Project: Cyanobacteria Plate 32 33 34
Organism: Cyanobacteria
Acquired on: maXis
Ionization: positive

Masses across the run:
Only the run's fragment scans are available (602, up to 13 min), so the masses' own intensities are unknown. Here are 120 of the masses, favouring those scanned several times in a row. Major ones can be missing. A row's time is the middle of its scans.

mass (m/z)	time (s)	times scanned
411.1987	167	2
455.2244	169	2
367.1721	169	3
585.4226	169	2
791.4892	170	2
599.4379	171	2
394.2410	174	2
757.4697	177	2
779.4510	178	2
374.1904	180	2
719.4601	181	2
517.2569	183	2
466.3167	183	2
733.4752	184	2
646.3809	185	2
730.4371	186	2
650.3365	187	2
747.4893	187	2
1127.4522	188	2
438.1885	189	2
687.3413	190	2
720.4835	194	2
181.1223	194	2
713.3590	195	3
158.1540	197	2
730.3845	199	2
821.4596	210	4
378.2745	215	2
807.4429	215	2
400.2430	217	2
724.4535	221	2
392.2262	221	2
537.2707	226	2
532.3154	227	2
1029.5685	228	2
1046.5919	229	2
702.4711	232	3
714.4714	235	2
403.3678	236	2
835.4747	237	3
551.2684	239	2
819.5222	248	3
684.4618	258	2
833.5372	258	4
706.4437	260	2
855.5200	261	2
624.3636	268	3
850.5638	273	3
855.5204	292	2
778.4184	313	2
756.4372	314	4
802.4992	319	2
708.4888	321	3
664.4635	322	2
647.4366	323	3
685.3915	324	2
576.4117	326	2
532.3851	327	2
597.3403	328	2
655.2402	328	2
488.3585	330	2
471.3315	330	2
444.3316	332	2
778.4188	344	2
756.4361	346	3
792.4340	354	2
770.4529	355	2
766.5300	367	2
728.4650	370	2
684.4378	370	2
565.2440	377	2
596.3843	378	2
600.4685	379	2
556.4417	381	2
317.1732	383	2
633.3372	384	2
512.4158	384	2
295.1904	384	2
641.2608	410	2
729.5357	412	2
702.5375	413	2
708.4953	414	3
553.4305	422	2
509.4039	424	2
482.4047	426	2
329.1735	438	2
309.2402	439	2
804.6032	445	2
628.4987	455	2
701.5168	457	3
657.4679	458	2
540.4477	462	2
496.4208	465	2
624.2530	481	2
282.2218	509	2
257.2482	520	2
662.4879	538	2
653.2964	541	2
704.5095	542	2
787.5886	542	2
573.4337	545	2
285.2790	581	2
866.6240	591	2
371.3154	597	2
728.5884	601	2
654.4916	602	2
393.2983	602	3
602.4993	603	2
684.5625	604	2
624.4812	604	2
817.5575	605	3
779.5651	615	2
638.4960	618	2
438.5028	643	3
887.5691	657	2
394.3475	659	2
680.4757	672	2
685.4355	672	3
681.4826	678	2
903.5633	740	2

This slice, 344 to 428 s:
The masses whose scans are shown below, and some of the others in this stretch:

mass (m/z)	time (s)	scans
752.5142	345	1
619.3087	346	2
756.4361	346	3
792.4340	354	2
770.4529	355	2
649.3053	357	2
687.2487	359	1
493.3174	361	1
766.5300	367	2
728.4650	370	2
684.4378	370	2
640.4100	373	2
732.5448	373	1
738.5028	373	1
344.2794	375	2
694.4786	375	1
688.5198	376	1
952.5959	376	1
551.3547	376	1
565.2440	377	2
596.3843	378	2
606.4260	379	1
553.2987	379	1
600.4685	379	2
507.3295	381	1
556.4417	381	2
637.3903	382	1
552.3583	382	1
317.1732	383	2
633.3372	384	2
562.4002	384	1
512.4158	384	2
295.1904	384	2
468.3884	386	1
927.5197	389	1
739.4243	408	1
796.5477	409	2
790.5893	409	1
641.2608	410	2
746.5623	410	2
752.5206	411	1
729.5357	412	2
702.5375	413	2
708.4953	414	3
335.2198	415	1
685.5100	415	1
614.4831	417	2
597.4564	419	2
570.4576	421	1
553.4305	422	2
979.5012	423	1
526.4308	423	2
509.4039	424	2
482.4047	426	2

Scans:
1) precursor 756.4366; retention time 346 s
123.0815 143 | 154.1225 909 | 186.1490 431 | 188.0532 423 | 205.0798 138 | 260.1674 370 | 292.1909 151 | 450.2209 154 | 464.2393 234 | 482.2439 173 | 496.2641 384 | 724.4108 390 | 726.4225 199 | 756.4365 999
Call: Best ion formula, uncertain: C40H62N5O7S+. This scan alone may not settle the call.
Fragment ions: 154.1225 C9H16NO+; 186.1490 C10H20NO2+; 188.0532 C11H10NS+; 205.0798 C11H13N2S+; 260.1674 C13H26NO2S+; 292.1909 C17H26NO3+; 496.2641 C28H38N3O3S+; 724.4108 C39H58N5O6S+; 726.4225 C39H60N5O6S+; 756.4365 C40H62N5O7S+ (precursor)

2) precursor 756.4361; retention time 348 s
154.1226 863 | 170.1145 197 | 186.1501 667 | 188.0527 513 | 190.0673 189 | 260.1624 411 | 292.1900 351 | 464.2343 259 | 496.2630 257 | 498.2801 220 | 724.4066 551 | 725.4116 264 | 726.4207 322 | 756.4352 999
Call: Ion C40H62N5O7S+, likely [M+H]+ of C40H61N5O7S; structure open. This scan alone may not settle the call.
Fragment ions: 154.1226 C9H16NO+; 188.0527 C11H10NS+; 190.0673 C11H12NS+; 292.1900 C17H26NO3+; 496.2630 C28H38N3O3S+; 498.2801 C28H40N3O3S+; 724.4066 C39H58N5O6S+; 726.4207 C39H60N5O6S+; 756.4352 C40H62N5O7S+ (precursor)

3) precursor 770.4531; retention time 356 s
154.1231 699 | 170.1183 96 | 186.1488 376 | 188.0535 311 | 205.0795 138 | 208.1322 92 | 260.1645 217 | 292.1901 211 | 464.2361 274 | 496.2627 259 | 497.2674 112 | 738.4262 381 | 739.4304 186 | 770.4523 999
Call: Best ion formula, uncertain: C41H64N5O7S+.
Fragment ions: 154.1231 C9H16NO+; 170.1183 C9H16NO2+; 186.1488 C10H20NO2+; 188.0535 C11H10NS+; 205.0795 C11H13N2S+; 208.1322 C12H18NO2+; 260.1645 C16H22NO2+; 292.1901 C17H26NO3+; 496.2627 C28H38N3O3S+; 738.4262 C40H60N5O6S+; 770.4523 C41H64N5O7S+ (precursor)

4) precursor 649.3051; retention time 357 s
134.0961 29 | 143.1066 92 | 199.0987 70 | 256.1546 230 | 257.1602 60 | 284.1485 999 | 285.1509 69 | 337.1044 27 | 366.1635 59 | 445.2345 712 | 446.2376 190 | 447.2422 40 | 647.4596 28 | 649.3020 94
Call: Ion C35H45N4O6S+, likely [M+H]+ of C35H44N4O6S; structure open. Class: Carboxylic acids and derivatives.
Fragment ions: 143.1066 C8H15O2+; 199.0987 C11H11N4+; 256.1546 C13H22NO4+; 649.3020 C35H45N4O6S+ (precursor)

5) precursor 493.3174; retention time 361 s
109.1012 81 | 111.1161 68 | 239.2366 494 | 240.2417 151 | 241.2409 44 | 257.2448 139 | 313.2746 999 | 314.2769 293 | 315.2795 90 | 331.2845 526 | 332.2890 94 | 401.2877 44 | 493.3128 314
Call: Small ions: 111.1161 C8H15+, 109.1012 C8H13+. No formula scored well. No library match.

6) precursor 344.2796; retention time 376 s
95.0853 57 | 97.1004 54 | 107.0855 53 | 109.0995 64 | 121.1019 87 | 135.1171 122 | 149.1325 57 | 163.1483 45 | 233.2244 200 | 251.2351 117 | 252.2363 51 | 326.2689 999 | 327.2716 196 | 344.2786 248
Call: Composition C19H38NO4+; not identified further. Class: Carboxylic acids and derivatives.
Fragment ions: 95.0853 C7H11+; 97.1004 C7H13+; 107.0855 C8H11+; 121.1019 C9H13+; 135.1171 C10H15+; 149.1325 C11H17+; 163.1483 C12H19+; 251.2351 C17H31O+; 326.2689 C19H36NO3+; 344.2786 C19H38NO4+ (precursor)

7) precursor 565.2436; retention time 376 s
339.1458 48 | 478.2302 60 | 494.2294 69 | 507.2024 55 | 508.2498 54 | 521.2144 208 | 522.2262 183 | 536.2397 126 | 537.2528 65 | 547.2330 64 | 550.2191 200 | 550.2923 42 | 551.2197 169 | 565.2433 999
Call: Precursor loses H2O to 547.2330. No formula scored well. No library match.

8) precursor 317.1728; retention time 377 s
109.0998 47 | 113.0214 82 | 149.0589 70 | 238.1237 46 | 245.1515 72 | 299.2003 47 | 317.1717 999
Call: Best ion formula, uncertain: C17H26NaO4+.
Fragment ions: 113.0214 C3H6NaO3+; 149.0589 C9H9O2+; 245.1515 C14H22NaO2+; 317.1717 C17H26NaO4+ (precursor)

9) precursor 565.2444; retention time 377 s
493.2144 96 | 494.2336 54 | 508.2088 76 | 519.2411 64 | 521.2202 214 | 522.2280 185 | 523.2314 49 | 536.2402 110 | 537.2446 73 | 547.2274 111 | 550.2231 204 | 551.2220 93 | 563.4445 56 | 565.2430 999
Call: Best ion formula, uncertain: C33H33N4O5+. Class: Tetrapyrroles and derivatives.
Candidates for C33H32N4O5 [M+H]+, with the chance of each: 0.08 C=CC1=C(C)c2nc1cc1[nH]c(cc3nc(cc4[nH]c([o+]2)c(C=C)c4C)C(C)=C3CCC(=O)O)c(CCC(=O)[O-])c1C; 0.03 C=Cc1c(C)c2cc3nc(c4c5nc(cc6[nH]c(cc1[nH]2)c(C)c6CC)C(C)=C5C(=O)OC(=O)C4)C(CCC(=O)O)C3; 0.89 something else
Fragment ions: 493.2144 C31H29N2O4+; 494.2336 C32H32NO4+; 508.2088 C32H30NO5+; 519.2411 C32H31N4O3+; 521.2202 C31H29N4O4+; 536.2402 C32H32N4O4+•; 550.2231 C32H30N4O5+•; 565.2430 C33H33N4O5+ (precursor)

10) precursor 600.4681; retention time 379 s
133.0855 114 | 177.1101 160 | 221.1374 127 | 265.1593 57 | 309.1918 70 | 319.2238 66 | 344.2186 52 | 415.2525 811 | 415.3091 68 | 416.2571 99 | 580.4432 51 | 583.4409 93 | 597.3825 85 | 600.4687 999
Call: Tentatively Polidocanol, CCCCCCCCCCCCOCCOCCOCCOCCOCCOCCOCCOCCOCCO or a related isomer (C30H62O10, [M+NH4]+). This scan alone may not settle the call.
Fragment ions: 133.0855 C6H13O3+; 221.1374 C10H21O5+; 265.1593 C19H21O+; 309.1918 C14H29O7+; 415.2525 C18H39O10+; 583.4409 C30H63O10+; 600.4687 C30H66NO10+ (precursor)

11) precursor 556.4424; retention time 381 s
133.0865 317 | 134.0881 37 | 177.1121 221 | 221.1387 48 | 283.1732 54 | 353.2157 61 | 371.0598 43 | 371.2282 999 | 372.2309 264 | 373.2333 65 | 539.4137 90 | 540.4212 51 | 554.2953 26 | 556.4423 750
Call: Tentatively Octaethylene glycol monododecyl ether, CCCCCCCCCCCCOCCOCCOCCOCCOCCOCCOCCOCCO or a related isomer (C28H58O9, [M+NH4]+). Class: Organooxygen compounds.
Fragment ions: 133.0865 C6H13O3+; 177.1121 C8H17O4+; 221.1387 C10H21O5+; 283.1732 C12H27O7+; 371.2282 C16H35O9+; 539.4137 C28H59O9+; 556.4423 C28H62NO9+ (precursor)

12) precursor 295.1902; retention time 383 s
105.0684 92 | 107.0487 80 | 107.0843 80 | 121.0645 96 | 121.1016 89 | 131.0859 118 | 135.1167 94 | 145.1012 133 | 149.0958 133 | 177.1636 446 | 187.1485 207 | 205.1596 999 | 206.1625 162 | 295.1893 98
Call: Composition C17H27O4+; not identified further.
Fragment ions: 107.0487 C7H7O+; 121.0645 C8H9O+; 121.1016 C9H13+; 131.0859 C10H11+; 135.1167 C10H15+; 145.1012 C11H13+; 149.0958 C10H13O+; 177.1636 C13H21+; 187.1485 C14H19+; 205.1596 C14H21O+; 295.1893 C17H27O4+ (precursor)

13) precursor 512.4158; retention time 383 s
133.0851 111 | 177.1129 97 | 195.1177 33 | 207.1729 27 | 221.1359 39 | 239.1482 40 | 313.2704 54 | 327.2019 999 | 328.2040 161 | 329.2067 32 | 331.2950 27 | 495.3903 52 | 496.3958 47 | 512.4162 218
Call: Ion C26H58NO8+, likely [M+NH4]+ of C26H54O8; structure open. Class: Organooxygen compounds.
Candidates for C26H54O8 [M+NH4]+, with the chance of each: 0.18 Dodecylheptaglycol, CCCCCCCCCCCCOCCOCCOCCOCCOCCOCCOCCO; 0.07 CCCCCCCCCCC(C)OCCOCCOCCOCCOCCOCCOCCO (in silico); 0.06 CCCCCCCC(CCCC)OCCOCCOCCOCCOCCOCCOCCO; 0.69 something else
Fragment ions: 133.0851 C6H13O3+; 177.1129 C8H17O4+; 239.1482 C10H23O6+; 327.2019 C14H31O8+; 495.3903 C26H55O8+; 512.4162 C26H58NO8+ (precursor)

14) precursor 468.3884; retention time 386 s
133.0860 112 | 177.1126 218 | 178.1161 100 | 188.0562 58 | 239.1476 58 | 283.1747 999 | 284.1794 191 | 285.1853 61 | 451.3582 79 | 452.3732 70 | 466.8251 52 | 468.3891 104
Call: Ion C24H54NO7+, likely [M+NH4]+ of C24H50O7; structure open. Class: Organooxygen compounds.
Fragment ions: 239.1476 C10H23O6+; 283.1747 C12H27O7+; 468.3891 C24H54NO7+ (precursor)

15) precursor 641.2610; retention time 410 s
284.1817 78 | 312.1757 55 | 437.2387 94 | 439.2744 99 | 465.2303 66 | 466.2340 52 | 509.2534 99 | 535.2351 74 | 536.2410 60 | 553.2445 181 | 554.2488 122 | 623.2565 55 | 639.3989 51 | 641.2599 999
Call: Precursor loses C6H8O6 to 465.2303. No formula scored well. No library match.

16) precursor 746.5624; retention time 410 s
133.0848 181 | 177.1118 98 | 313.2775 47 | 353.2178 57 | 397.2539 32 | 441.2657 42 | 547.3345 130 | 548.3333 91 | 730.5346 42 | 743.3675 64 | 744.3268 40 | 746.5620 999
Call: Best ion formula, uncertain: C37H80NO13+.
Fragment ions: 133.0848 C6H13O3+; 177.1118 C8H17O4+; 313.2775 C22H35N+•; 353.2178 C16H33O8+; 547.3345 C24H51O13+; 730.5346 C36H76NO13+; 746.5620 C37H80NO13+ (precursor)

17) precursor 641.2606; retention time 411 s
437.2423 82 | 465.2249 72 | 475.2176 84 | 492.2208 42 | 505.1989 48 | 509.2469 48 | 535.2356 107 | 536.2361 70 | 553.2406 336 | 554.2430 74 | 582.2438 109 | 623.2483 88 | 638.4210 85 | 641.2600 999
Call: Formula only (level 4): C32H37FN4O9, [M+H]+.
Fragment ions: 536.2361 C29H34N3O7+; 582.2438 C30H36N3O9+; 623.2483 C32H36FN4O8+; 641.2600 C32H38FN4O9+ (precursor)

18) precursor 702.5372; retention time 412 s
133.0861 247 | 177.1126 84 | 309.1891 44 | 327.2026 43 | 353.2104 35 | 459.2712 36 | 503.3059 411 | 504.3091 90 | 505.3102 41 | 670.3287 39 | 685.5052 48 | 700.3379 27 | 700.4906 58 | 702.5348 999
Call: Ion C35H76NO12+, likely [M+NH4]+ of C35H72O12; structure open.
Candidates for C35H72O12 [M+NH4]+, with the chance of each: 0.06 CCCCCCCCCCCC(C)OCCOCCOCCOCCOCCOCCOCCOCCOCCOCCOCCO (in silico); 0.05 CCCCCCCCCCCCCOCCOCCOCCOCCOCCOCCOCCOCCOCCOCCOCCO; 0.89 something else
Fragment ions: 133.0861 C6H13O3+; 177.1126 C8H17O4+; 309.1891 C14H29O7+; 327.2026 C14H31O8+; 353.2104 C23H29O3+; 503.3059 C22H47O12+; 685.5052 C35H73O12+; 702.5348 C35H76NO12+ (precursor)

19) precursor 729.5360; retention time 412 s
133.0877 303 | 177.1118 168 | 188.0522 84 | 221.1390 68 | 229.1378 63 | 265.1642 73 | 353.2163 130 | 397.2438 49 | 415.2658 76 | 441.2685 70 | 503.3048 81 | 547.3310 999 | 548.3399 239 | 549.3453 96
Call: Ion C37H77O13+, likely [M+H]+ of C37H76O13; structure open. Class: Organooxygen compounds.
Candidates for C37H76O13 [M+H]+, with the chance of each: 0.12 CCCCCCCCCCCC(C)OCCOCCOCCOCCOCCOCCOCCOCCOCCOCCOCCOCCO (in silico); 0.08 CCCCCCCCCCCCCOCCOCCOCCOCCOCCOCCOCCOCCOCCOCCOCCOCCO; 0.04 CCCCCCCC(CCCCC)OCCOCCOCCOCCOCCOCCOCCOCCOCCOCCOCCOCCO; 0.03 CCCCCCC(CCCCC)COCCOCCOCCOCCOCCOCCOCCOCCOCCOCCOCCOCCO; 0.73 something else
Fragment ions: 177.1118 C8H17O4+; 221.1390 C10H21O5+; 265.1642 C12H25O6+; 353.2163 C16H33O8+; 397.2438 C18H37O9+; 441.2685 C20H41O10+; 503.3048 C22H47O12+; 547.3310 C24H51O13+

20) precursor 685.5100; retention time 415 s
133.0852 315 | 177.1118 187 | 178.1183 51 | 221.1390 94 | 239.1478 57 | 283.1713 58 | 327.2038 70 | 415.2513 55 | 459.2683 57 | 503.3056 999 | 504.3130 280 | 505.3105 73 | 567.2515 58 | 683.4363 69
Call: Elutes with scan 18, and together they fit one molecule, C35H72O12, as [M+NH4]+ there and [M+H]+ here. So this ion is probably C35H73O12+.
Candidates for C35H72O12 [M+H]+, with the chance of each: 0.13 CCCCCCCCCCCCCOCCOCCOCCOCCOCCOCCOCCOCCOCCOCCOCCO; 0.08 CCCCCCCCCCCC(C)OCCOCCOCCOCCOCCOCCOCCOCCOCCOCCOCCO (in silico); 0.79 something else
Fragment ions: 133.0852 C6H13O3+; 177.1118 C8H17O4+; 221.1390 C10H21O5+; 239.1478 C10H23O6+; 415.2513 C18H39O10+; 503.3056 C22H47O12+

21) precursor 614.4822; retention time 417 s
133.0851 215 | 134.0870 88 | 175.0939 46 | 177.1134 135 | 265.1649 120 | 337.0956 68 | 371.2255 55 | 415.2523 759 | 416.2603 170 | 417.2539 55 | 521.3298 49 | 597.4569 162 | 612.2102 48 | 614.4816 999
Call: Ion C31H68NO10+, likely [M+NH4]+ of C31H64O10; structure open.
Candidates for C31H64O10 [M+NH4]+, with the chance of each: 0.05 CCCCCCCCCCCCCOCCOCCOCCOCCOCCOCCOCCOCCOCCO; 0.05 CCCCCCCC(CCCCC)OCCOCCOCCOCCOCCOCCOCCOCCOCCO; 0.03 CCCCCCCCCCCC(C)OCCOCCOCCOCCOCCOCCOCCOCCOCCO (in silico); 0.87 something else
Fragment ions: 133.0851 C6H13O3+; 265.1649 C12H25O6+; 371.2255 C16H35O9+; 415.2523 C18H39O10+; 597.4569 C31H65O10+; 614.4816 C31H68NO10+ (precursor)

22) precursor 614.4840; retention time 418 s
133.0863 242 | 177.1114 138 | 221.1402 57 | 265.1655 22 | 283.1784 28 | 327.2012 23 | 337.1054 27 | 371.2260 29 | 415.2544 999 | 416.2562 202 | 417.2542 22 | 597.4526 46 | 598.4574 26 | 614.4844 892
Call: Ion C31H68NO10+, likely [M+NH4]+ of C31H64O10; structure open.
Candidates for C31H64O10 [M+NH4]+, with the chance of each: 0.05 CCCCCCCCCCCCCOCCOCCOCCOCCOCCOCCOCCOCCOCCO; 0.05 CCCCCCCC(CCCCC)OCCOCCOCCOCCOCCOCCOCCOCCOCCO; 0.03 CCCCCCCCCCCC(C)OCCOCCOCCOCCOCCOCCOCCOCCOCCO (in silico); 0.87 something else
Fragment ions: 133.0863 C6H13O3+; 177.1114 C8H17O4+; 415.2544 C18H39O10+; 614.4844 C31H68NO10+ (precursor)

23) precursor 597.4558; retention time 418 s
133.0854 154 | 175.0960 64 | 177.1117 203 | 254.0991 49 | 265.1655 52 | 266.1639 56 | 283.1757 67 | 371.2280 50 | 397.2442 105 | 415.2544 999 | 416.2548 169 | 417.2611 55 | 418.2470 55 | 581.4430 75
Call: Comes out with scan 21, and together they fit one molecule, C31H64O10, as [M+NH4]+ there and [M+H]+ here. So this ion is probably C31H65O10+.
Candidates for C31H64O10 [M+H]+, with the chance of each: 0.07 CCCCCCCCCCCC(C)OCCOCCOCCOCCOCCOCCOCCOCCOCCO (in silico); 0.06 CCCCCCCCCCCCCOCCOCCOCCOCCOCCOCCOCCOCCOCCO; 0.04 CCCCCCCC(CCCCC)OCCOCCOCCOCCOCCOCCOCCOCCOCCO; 0.83 something else
Fragment ions: 133.0854 C6H13O3+; 175.0960 C8H15O4+; 177.1117 C8H17O4+; 265.1655 C12H25O6+; 283.1757 C12H27O7+; 371.2280 C16H35O9+; 397.2442 C18H37O9+; 415.2544 C18H39O10+

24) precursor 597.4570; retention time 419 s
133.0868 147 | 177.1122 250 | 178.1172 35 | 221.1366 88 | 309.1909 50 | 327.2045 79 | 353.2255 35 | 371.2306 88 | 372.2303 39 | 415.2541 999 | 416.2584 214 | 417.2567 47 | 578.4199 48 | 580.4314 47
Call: Comes out with scan 21, and together they fit one molecule, C31H64O10, as [M+NH4]+ there and [M+H]+ here. That would make the ion C31H65O10+.
Fragment ions: 133.0868 C6H13O3+; 177.1122 C8H17O4+; 309.1909 C14H29O7+; 415.2541 C18H39O10+

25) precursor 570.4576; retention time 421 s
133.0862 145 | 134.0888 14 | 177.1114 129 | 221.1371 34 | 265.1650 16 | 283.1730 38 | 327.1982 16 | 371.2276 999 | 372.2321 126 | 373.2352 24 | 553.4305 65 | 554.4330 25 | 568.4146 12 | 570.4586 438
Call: Best ion formula, uncertain: C29H64NO9+.
Candidates for C29H60O9 [M+NH4]+, with the chance of each: 0.26 CCCCCCCCCCCC(C)OCCOCCOCCOCCOCCOCCOCCOCCO; 0.03 CCCCCCCCCCC(CC)OCCOCCOCCOCCOCCOCCOCCOCCO (in silico); 0.71 something else
Fragment ions: 133.0862 C6H13O3+; 177.1114 C8H17O4+; 371.2276 C16H35O9+; 553.4305 C29H61O9+; 570.4586 C29H64NO9+ (precursor)

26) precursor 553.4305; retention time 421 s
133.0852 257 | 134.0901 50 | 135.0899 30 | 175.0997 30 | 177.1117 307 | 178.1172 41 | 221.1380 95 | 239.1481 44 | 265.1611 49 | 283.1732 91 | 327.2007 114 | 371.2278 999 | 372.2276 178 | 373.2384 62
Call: Best ion formula, uncertain: C29H61O9+. Class: Organooxygen compounds.
Candidates for C29H60O9 [M+H]+, with the chance of each: 0.22 CCCCCCCCCCCC(C)OCCOCCOCCOCCOCCOCCOCCOCCO; 0.78 something else
Fragment ions: 133.0852 C6H13O3+; 177.1117 C8H17O4+; 221.1380 C10H21O5+; 239.1481 C10H23O6+; 283.1732 C12H27O7+; 327.2007 C14H31O8+; 371.2278 C16H35O9+

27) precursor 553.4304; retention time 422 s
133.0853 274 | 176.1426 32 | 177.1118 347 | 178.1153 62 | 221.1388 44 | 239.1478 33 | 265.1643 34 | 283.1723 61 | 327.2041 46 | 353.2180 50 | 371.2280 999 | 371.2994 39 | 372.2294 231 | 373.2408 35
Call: Best ion formula, uncertain: C29H61O9+. Class: Organooxygen compounds.
Candidates for C29H60O9 [M+H]+, with the chance of each: 0.22 CCCCCCCCCCCC(C)OCCOCCOCCOCCOCCOCCOCCOCCO; 0.78 something else
Fragment ions: 133.0853 C6H13O3+; 177.1118 C8H17O4+; 221.1388 C10H21O5+; 353.2180 C16H33O8+; 371.2280 C16H35O9+

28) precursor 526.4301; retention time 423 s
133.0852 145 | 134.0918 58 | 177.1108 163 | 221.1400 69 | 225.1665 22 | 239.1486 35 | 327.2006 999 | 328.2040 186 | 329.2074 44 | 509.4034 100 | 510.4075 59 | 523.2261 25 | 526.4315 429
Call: Ion C27H60NO8+, likely [M+NH4]+ of C27H56O8; structure open.
Candidates for C27H56O8 [M+NH4]+, with the chance of each: 0.07 CCCCCCCCCCCC(C)OCCOCCOCCOCCOCCOCCOCCO (in silico); 0.03 CCCCC(CCCC)(CCCC)OCCOCCOCCOCCOCCOCCOCCO; 0.03 CCCCCCC(CCCCCC)OCCOCCOCCOCCOCCOCCOCCO (in silico); 0.03 CCCCCCCCCCC(CC)OCCOCCOCCOCCOCCOCCOCCO (in silico); 0.84 something else
Fragment ions: 327.2006 C14H31O8+; 509.4034 C27H57O8+; 526.4315 C27H60NO8+ (precursor)

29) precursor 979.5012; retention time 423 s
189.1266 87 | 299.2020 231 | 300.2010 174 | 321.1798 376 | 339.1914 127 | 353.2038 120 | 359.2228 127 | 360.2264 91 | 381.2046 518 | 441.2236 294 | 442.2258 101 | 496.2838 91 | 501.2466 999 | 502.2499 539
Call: Composition C52H76NaO16+; not identified further. Class: Prenol lipids.
Fragment ions: 189.1266 C13H17O+; 299.2020 C20H27O2+; 339.1914 C20H28NaO3+; 359.2228 C22H31O4+

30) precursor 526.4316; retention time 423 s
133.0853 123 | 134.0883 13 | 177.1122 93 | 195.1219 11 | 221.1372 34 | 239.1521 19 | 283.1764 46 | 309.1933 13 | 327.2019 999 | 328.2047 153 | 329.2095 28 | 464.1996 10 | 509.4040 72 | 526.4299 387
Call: Ion C27H60NO8+, likely [M+NH4]+ of C27H56O8; structure open.
Candidates for C27H56O8 [M+NH4]+, with the chance of each: 0.07 CCCCCCCCCCCC(C)OCCOCCOCCOCCOCCOCCOCCO (in silico); 0.03 CCCCC(CCCC)(CCCC)OCCOCCOCCOCCOCCOCCOCCO; 0.03 CCCCCCC(CCCCCC)OCCOCCOCCOCCOCCOCCOCCO (in silico); 0.03 CCCCCCCCCCC(CC)OCCOCCOCCOCCOCCOCCOCCO (in silico); 0.84 something else
Fragment ions: 283.1764 C12H27O7+; 327.2019 C14H31O8+; 509.4040 C27H57O8+; 526.4299 C27H60NO8+ (precursor)

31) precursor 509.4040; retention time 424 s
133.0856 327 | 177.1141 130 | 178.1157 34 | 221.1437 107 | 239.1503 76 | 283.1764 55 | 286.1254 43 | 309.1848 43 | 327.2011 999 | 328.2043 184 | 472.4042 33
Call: Elutes with scan 28, and together they fit one molecule, C27H56O8, as [M+NH4]+ there and [M+H]+ here. The ion is then C27H57O8+.
Candidates for C27H56O8 [M+H]+, with the chance of each: 0.10 CCCCC(CCCC)(CCCC)OCCOCCOCCOCCOCCOCCOCCO; 0.08 CCCCCCCCCCCC(C)OCCOCCOCCOCCOCCOCCOCCO (in silico); 0.06 CCCCCCCC(CCCCC)OCCOCCOCCOCCOCCOCCOCCO; 0.76 something else
Fragment ions: 239.1503 C10H23O6+; 283.1764 C12H27O7+; 327.2011 C14H31O8+

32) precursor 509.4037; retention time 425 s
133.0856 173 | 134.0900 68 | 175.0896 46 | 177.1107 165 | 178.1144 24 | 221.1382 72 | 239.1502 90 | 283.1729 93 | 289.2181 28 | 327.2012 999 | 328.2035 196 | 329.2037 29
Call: Comes out with scan 28, and the two masses fit one molecule, C27H56O8, as [M+NH4]+ there and [M+H]+ here. The ion is then C27H57O8+.
Fragment ions: 239.1502 C10H23O6+; 327.2012 C14H31O8+

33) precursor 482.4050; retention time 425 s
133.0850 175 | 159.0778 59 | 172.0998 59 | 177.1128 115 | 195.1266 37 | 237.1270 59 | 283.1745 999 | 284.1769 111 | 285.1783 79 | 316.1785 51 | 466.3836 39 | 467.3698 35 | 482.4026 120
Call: Ion C25H56NO7+, likely [M+NH4]+ of C25H52O7; structure open.
Candidates for C25H52O7 [M+NH4]+, with the chance of each: 0.24 CCCCCCCCCCCCCOCCOCCOCCOCCOCCOCCO; 0.08 CCCCCCCCCCCC(C)OCCOCCOCCOCCOCCOCCO (in silico); 0.68 something else
Fragment ions: 283.1745 C12H27O7+; 482.4026 C25H56NO7+ (precursor)

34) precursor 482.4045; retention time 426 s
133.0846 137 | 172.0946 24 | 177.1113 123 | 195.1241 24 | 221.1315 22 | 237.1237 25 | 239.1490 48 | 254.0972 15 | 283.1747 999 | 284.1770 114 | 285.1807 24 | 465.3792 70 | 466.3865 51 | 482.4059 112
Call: Ion C25H56NO7+, likely [M+NH4]+ of C25H52O7; structure open.
Candidates for C25H52O7 [M+NH4]+, with the chance of each: 0.24 CCCCCCCCCCCCCOCCOCCOCCOCCOCCOCCO; 0.08 CCCCCCCCCCCC(C)OCCOCCOCCOCCOCCOCCO (in silico); 0.68 something else
Fragment ions: 239.1490 C10H23O6+; 283.1747 C12H27O7+; 465.3792 C25H53O7+; 482.4059 C25H56NO7+ (precursor)

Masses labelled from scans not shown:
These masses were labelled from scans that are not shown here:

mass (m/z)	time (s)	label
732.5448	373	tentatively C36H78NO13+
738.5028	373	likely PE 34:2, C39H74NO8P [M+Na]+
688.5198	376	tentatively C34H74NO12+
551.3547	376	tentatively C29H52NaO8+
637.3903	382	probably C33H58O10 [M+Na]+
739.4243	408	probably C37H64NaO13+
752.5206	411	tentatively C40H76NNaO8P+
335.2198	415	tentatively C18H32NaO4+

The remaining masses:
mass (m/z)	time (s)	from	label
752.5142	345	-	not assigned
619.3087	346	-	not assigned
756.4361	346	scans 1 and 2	probably C40H61N5O7S [M+H]+
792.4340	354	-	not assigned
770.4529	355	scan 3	tentatively C41H64N5O7S+
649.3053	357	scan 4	probably C35H44N4O6S [M+H]+
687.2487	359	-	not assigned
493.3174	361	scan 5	not assigned
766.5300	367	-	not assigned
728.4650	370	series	probably an ethoxylated polymer, in a series 44.026 Da apart in neutral mass
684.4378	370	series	probably an ethoxylated polymer, in a series 44.026 Da apart in neutral mass
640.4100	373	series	probably an ethoxylated polymer, in a series 44.026 Da apart in neutral mass
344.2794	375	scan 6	C19H38NO4+
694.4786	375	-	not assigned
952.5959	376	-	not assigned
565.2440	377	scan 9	tentatively C33H33N4O5+
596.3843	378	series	probably an ethoxylated polymer, in a series 44.026 Da apart in neutral mass
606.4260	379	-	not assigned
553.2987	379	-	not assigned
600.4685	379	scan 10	tentatively Polidocanol or an isomer, C30H62O10 [M+NH4]+, usually a lab contaminant
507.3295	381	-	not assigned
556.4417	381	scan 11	tentatively Octaethylene glycol monododecyl ether or an isomer, C28H58O9 [M+NH4]+, usually a lab contaminant
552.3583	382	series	probably an ethoxylated polymer, in a series 44.026 Da apart in neutral mass
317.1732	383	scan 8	tentatively C17H26NaO4+
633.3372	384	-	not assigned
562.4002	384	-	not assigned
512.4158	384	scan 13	probably C26H54O8 [M+NH4]+
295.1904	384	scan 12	C17H27O4+
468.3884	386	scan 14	probably C24H50O7 [M+NH4]+
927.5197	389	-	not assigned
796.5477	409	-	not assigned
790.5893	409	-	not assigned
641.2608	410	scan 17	probably C32H37FN4O9 [M+H]+
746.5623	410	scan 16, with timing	probably [M+NH4]+ of the molecule that gives 729.5357 (C37H76O13)
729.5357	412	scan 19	probably C37H76O13 [M+H]+
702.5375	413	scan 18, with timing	probably [M+NH4]+ of the molecule that gives 685.5100 (C35H72O12)
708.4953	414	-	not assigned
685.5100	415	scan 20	probably C35H72O12 [M+H]+
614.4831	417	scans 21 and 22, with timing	probably [M+NH4]+ of the molecule that gives 597.4564 (C31H64O10)
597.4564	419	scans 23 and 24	probably C31H64O10 [M+H]+
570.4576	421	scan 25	tentatively C29H64NO9+
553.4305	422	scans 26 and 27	tentatively C29H61O9+
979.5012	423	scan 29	C52H76NaO16+
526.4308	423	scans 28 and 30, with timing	probably [M+NH4]+ of the molecule that gives 509.4039 (C27H56O8)
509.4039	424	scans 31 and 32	probably C27H56O8 [M+H]+
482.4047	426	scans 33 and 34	probably C25H52O7 [M+NH4]+

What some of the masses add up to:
- At 412 s, 2 masses probably come from one molecule, C37H76O13: 729.5357 [M+H]+ and 746.5623 [M+NH4]+.
- At 415 s, 2 masses probably come from one molecule, C35H72O12: 685.5100 [M+H]+ and 702.5375 [M+NH4]+.
- At 419 s, 2 masses probably come from one molecule, C31H64O10: 597.4564 [M+H]+ and 614.4831 [M+NH4]+.
- At 424 s, 2 masses probably come from one molecule, C27H56O8: 509.4039 [M+H]+ and 526.4308 [M+NH4]+.